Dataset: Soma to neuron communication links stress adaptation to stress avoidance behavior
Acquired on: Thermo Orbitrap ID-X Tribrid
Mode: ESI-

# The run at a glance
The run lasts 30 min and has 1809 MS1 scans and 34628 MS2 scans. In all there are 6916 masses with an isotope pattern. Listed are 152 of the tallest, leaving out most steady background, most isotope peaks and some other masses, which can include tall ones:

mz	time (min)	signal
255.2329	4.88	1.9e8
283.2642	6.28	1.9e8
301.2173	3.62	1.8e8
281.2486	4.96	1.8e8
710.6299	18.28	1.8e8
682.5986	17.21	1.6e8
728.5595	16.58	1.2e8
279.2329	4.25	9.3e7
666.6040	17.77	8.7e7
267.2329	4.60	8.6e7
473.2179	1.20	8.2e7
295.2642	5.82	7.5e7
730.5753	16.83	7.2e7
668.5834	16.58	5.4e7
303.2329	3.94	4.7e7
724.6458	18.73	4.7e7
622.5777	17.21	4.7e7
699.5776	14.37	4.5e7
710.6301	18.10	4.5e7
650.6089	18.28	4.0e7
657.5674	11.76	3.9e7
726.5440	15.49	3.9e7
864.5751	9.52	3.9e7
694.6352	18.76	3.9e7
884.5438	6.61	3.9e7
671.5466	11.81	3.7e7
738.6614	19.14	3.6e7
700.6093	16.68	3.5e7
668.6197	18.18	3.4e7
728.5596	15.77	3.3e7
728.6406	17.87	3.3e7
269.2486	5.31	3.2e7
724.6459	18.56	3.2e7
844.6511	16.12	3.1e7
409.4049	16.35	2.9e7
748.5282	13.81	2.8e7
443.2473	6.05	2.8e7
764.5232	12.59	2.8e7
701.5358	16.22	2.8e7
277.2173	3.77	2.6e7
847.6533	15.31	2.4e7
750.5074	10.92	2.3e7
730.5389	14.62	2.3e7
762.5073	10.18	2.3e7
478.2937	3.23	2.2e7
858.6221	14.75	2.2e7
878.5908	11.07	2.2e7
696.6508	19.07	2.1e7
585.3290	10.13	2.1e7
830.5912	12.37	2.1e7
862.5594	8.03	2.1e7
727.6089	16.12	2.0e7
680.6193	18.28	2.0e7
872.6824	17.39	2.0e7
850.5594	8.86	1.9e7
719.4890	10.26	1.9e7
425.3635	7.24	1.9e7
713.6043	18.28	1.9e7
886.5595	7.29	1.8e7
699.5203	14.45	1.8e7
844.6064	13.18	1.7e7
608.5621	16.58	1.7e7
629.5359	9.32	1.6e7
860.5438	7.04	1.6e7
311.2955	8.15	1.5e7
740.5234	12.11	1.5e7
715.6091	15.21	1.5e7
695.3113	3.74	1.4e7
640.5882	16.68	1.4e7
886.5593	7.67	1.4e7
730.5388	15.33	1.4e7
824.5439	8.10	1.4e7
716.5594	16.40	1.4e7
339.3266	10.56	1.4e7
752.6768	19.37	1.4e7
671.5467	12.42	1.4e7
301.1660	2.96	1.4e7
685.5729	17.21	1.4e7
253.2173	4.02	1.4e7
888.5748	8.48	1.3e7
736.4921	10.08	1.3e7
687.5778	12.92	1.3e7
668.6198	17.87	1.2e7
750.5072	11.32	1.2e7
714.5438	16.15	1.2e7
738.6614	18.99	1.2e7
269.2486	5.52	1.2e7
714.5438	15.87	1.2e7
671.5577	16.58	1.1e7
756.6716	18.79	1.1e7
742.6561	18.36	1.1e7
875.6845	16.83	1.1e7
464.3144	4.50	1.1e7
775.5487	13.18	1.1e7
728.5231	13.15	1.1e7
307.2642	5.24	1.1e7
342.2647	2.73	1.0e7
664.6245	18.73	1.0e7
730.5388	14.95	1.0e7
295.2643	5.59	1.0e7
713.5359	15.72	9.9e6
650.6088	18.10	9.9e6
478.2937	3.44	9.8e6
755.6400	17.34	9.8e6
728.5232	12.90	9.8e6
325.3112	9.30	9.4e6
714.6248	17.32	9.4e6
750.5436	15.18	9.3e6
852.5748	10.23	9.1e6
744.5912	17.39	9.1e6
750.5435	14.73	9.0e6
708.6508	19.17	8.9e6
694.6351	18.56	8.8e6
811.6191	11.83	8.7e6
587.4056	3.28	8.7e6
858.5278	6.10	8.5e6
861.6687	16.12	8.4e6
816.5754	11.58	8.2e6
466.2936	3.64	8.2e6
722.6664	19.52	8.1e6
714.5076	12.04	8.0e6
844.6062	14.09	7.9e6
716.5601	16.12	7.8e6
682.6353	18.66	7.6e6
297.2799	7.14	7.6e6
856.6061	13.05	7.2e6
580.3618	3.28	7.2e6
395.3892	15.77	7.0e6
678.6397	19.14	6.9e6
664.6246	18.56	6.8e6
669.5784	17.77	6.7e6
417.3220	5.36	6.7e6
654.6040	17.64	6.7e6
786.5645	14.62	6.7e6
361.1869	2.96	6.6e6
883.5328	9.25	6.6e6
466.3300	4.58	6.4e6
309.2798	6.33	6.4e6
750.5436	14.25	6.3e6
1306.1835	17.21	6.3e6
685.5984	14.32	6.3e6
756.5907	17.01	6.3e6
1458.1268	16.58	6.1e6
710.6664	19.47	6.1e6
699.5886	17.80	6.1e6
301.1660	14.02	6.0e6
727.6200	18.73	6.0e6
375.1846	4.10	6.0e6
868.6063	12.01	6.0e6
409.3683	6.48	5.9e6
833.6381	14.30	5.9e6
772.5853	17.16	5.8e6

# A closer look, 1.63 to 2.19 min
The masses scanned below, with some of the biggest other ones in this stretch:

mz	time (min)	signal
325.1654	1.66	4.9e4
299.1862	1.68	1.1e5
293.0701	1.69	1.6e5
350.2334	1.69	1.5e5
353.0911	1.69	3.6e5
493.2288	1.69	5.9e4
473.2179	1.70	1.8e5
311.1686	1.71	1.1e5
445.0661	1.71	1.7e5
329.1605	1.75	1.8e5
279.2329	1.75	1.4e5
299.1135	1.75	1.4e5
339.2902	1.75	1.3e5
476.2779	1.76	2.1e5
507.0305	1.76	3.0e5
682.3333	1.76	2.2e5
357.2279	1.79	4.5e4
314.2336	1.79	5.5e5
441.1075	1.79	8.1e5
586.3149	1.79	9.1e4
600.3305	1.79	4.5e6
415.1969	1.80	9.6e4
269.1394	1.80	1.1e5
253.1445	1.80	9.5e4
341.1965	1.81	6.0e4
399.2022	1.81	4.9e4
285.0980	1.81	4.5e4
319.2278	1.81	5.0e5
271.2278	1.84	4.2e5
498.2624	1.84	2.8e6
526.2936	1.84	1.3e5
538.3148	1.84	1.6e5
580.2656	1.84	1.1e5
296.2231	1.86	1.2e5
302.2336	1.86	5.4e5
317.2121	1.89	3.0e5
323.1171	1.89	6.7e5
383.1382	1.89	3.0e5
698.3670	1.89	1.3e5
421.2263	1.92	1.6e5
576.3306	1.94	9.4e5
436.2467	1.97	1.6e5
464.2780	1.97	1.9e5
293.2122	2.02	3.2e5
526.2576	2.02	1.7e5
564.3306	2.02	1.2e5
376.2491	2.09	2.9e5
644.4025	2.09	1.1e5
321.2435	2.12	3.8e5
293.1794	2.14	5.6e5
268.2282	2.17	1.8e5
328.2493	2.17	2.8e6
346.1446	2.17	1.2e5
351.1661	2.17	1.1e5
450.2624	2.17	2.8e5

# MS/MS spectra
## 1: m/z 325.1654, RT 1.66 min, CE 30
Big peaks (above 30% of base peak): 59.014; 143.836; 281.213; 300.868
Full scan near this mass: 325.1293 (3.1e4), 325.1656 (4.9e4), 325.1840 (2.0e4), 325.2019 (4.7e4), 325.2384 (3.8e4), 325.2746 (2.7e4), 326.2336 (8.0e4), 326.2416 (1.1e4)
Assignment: Ion formula probably C17H25O6-. The spectrum may be mixed.

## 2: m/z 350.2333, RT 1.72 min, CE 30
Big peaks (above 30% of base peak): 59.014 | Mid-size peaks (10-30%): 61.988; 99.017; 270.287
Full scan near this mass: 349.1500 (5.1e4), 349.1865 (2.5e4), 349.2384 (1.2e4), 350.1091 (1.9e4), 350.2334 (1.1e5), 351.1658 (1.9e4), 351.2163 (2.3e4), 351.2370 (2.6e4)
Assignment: The ion is C20H32NO4-.
Peaks:
- m/z 59.014 C2H3O2-

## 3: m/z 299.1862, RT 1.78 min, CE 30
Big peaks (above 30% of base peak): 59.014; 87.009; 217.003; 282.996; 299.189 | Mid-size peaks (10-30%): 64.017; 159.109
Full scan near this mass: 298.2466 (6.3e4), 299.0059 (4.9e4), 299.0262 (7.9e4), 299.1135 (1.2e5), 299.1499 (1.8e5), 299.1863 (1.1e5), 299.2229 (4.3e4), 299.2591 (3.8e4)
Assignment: Formula: undetermined. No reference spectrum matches. The spectrum may be mixed.

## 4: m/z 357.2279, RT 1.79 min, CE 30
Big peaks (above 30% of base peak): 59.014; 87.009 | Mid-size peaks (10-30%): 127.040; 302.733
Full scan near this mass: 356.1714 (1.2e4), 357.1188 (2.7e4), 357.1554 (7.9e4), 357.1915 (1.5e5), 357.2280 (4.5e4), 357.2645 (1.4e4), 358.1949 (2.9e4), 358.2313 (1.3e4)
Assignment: The ion is C19H33O6-.
Peaks:
- m/z 127.040 C6H7O3-
- m/z 87.009 C3H3O3-
- m/z 59.014 C2H3O2-

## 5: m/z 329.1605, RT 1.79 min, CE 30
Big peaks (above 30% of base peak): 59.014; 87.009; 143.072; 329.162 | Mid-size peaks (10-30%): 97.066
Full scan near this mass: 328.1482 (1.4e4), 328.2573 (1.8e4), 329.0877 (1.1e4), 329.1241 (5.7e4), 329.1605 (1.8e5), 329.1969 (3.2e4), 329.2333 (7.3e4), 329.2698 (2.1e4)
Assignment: The ion is C16H25O7-. A better scan would help confirm this. The spectrum may be mixed.
Peaks:
- m/z 329.162 C16H25O7- precursor
- m/z 143.072 C7H11O3-
- m/z 97.066 C6H9O-
- m/z 87.009 C3H3O3-
- m/z 59.014 C2H3O2-

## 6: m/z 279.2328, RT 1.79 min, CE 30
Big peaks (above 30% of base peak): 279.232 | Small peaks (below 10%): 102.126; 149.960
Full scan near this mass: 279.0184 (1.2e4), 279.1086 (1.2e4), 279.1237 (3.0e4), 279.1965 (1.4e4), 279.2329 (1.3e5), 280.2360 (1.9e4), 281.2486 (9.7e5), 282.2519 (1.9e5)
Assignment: Ion formula probably C18H31O2-. May be an in-source fragment.

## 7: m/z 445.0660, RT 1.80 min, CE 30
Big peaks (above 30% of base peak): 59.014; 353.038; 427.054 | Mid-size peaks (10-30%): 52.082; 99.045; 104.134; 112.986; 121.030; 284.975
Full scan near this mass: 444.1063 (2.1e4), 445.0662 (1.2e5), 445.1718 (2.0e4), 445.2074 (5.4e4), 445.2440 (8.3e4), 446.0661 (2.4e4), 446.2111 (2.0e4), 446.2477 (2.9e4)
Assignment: Reads as metal adduct ion. The spectrum may be mixed.

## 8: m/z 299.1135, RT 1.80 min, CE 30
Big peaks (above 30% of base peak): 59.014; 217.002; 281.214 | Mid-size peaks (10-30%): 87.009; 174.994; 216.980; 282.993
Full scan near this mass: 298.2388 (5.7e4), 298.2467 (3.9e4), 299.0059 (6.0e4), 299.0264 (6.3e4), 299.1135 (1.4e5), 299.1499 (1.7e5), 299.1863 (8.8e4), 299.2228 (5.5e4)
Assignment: The ion is C14H19O7-. This ion alone may not settle the call. The spectrum may be mixed.

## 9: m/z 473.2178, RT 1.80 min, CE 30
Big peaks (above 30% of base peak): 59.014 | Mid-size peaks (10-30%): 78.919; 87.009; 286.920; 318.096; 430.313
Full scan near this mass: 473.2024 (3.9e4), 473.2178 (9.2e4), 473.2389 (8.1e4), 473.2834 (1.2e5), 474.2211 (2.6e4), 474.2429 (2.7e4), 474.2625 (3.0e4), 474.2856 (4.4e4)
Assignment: Ion formula probably C26H33O8-. The spectrum may be mixed.
Peaks:
- m/z 87.009 C3H3O3-
- m/z 59.014 C2H3O2-

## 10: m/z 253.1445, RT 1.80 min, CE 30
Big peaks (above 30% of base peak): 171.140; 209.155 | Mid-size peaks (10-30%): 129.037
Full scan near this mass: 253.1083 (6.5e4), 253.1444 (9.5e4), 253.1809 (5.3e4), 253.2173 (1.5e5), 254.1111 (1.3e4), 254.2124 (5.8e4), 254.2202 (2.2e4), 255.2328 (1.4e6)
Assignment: Likely formula C14H22O4 ([M-H]-, ion C14H21O4-). The spectrum may be mixed.
Ranked candidates for C14H22O4 [M-H]-:
- C=C1C(=O)OC(CCCCCCCC)C1C(=O)O: 26%
- 4-methyl-2-octyl-5-oxo-2H-furan-3-carboxylic acid, CCCCCCCCC1OC(=O)C(C)=C1C(=O)O: 4%
- something else: 70%
Peaks:
- m/z 209.155 C13H21O2-
- m/z 171.140 C10H19O2-

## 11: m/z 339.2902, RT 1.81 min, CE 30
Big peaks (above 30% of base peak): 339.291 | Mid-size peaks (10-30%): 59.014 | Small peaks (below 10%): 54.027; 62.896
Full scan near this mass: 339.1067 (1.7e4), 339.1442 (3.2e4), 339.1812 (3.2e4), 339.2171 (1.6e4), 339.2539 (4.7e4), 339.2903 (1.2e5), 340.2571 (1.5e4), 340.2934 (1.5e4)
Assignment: Ion formula probably C21H39O3-. The spectrum may be mixed.

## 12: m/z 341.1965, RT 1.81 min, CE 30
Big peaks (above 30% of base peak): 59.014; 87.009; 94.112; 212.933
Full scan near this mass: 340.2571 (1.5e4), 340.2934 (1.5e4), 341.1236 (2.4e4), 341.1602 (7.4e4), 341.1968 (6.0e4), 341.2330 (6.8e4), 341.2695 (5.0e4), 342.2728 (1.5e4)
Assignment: The ion is C18H29O6-.
Ranked candidates for C17H28O4 [M+HCOO]-:
- tanacetol B, C=C1CC(OC(C)=O)C=C(C)CCC(C(C)(C)O)CC1O: 5%
- C=C1CCC=C(COC(C)=O)CCC(C(C)C)C(O)C1O: 5%
- something else: 90%
Peaks:
- m/z 87.009 C3H3O3-
- m/z 59.014 C2H3O2-

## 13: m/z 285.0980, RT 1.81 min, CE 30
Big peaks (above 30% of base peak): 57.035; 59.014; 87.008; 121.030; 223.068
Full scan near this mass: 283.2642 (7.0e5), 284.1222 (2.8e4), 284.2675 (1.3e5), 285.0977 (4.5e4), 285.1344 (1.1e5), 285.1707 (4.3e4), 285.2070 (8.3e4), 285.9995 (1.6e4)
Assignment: The ion is C13H17O7-.
Peaks:
- m/z 121.030 C7H5O2-
- m/z 87.008 C3H3O3-
- m/z 59.014 C2H3O2-
- m/z 57.035 C3H5O-

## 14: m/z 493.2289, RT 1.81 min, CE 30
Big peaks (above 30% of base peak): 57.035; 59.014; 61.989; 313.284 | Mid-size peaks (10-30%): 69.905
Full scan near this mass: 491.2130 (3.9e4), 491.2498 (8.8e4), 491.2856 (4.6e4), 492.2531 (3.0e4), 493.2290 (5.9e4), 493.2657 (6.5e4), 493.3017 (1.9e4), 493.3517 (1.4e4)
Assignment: Ion formula probably C22H37O12-. This ion alone may not settle the call. The spectrum may be mixed.
Peaks:
- m/z 59.014 C2H3O2-
- m/z 57.035 C3H5O-

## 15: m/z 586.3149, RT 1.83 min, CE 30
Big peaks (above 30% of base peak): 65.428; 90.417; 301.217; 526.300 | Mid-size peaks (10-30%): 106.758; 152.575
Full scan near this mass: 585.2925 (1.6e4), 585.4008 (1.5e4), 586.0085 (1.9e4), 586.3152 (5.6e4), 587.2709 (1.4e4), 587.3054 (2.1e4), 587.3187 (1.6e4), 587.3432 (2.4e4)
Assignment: A weak lead: LPC 20:5, C28H48NO7P, [M+HCOO]-.

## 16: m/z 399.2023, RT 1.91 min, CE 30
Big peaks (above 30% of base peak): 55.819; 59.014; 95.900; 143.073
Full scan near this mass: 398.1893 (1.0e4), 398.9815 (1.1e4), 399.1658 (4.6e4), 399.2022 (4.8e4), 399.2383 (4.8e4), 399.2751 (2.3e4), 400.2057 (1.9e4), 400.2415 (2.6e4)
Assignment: Ion formula probably C20H31O8-. The spectrum may be mixed.

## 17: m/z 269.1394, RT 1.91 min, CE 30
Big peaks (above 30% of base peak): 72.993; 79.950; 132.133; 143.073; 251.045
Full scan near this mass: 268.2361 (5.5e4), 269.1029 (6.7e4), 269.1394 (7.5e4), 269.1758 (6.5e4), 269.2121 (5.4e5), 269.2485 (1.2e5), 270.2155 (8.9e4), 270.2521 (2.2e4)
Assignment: Ion formula probably C14H21O5-. A better scan would help confirm this. The spectrum may be mixed.

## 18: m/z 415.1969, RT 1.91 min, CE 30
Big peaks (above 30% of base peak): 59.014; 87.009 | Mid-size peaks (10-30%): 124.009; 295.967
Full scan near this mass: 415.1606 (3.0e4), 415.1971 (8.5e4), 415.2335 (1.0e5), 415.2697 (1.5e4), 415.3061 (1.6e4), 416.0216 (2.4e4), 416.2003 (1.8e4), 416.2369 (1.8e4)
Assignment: Ion formula probably C20H31O9-. The spectrum may be mixed.
Peaks:
- m/z 87.009 C3H3O3-
- m/z 59.014 C2H3O2-

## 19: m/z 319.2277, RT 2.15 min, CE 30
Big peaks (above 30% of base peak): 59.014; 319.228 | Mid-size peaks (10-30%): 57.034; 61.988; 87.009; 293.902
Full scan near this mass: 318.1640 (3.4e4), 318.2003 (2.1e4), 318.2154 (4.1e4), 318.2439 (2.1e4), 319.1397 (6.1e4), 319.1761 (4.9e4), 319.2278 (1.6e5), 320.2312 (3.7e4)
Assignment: The ion is C20H31O3-.
Peaks:
- m/z 319.228 C20H31O3- precursor
- m/z 87.009 C3H3O3-
- m/z 59.014 C2H3O2-
- m/z 57.034 C3H5O-

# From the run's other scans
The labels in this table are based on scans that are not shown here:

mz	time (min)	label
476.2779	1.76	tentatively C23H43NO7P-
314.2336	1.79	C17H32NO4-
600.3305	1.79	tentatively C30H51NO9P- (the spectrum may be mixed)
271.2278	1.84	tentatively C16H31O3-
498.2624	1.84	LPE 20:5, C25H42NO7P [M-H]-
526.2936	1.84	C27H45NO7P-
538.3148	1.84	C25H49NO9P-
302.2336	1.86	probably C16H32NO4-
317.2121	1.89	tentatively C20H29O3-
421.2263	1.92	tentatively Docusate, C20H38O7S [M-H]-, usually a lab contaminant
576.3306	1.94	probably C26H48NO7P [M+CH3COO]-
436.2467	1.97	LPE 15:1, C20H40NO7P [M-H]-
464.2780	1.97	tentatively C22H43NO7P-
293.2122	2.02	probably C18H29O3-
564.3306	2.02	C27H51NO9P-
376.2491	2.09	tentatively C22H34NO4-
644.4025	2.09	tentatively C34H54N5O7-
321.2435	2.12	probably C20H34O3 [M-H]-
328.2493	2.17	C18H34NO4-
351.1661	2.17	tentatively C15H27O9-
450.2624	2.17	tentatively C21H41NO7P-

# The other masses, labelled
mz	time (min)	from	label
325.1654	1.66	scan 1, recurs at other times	tentatively C17H25O6- (the spectrum may be mixed) (perhaps background, or a peak's tail)
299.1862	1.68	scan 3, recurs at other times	unknown (perhaps background, or a peak's tail)
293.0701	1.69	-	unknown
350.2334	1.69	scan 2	C20H32NO4-
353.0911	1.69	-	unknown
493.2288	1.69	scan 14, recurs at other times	tentatively C22H37O12- (the spectrum may be mixed) (perhaps background, or a peak's tail)
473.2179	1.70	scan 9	tentatively C26H33O8- (the spectrum may be mixed)
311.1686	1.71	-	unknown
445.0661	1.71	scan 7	probably a metal adduct ion
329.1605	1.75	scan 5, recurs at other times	probably C16H25O7- (the spectrum may be mixed) (perhaps background, or a peak's tail)
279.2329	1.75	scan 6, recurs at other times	tentatively C18H31O2- (perhaps background, or a peak's tail)
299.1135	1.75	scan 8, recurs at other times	probably C14H19O7- (the spectrum may be mixed) (perhaps background, or a peak's tail)
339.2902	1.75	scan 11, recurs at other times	tentatively C21H39O3- (the spectrum may be mixed) (perhaps background, or a peak's tail)
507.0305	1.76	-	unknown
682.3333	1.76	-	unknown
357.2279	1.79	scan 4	C19H33O6-
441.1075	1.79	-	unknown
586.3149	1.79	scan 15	tentatively LPC 20:5, C28H48NO7P [M+HCOO]-
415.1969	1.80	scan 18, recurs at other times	tentatively C20H31O9- (the spectrum may be mixed) (perhaps background, or a peak's tail)
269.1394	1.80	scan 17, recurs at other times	tentatively C14H21O5- (the spectrum may be mixed) (perhaps background, or a peak's tail)
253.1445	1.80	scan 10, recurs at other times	probably C14H22O4 [M-H]- (the spectrum may be mixed) (perhaps background, or a peak's tail)
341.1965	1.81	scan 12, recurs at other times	C18H29O6- (perhaps background, or a peak's tail)
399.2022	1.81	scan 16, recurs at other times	tentatively C20H31O8- (the spectrum may be mixed) (perhaps background, or a peak's tail)
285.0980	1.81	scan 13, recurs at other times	C13H17O7- (perhaps background, or a peak's tail)
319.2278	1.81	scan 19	C20H31O3-
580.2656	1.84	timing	probably [M-H+CH3COONa]- of the molecule that gives 498.2624 (LPE 20:5)
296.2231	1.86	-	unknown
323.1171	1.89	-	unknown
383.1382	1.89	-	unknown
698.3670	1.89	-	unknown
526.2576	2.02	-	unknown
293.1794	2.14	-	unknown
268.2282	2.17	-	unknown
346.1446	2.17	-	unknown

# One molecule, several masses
- At 1.84 min, 2 masses probably come from one molecule, LPE 20:5 (C25H42NO7P): 498.2624 [M-H]- and 580.2656 [M-H+CH3COONa]-.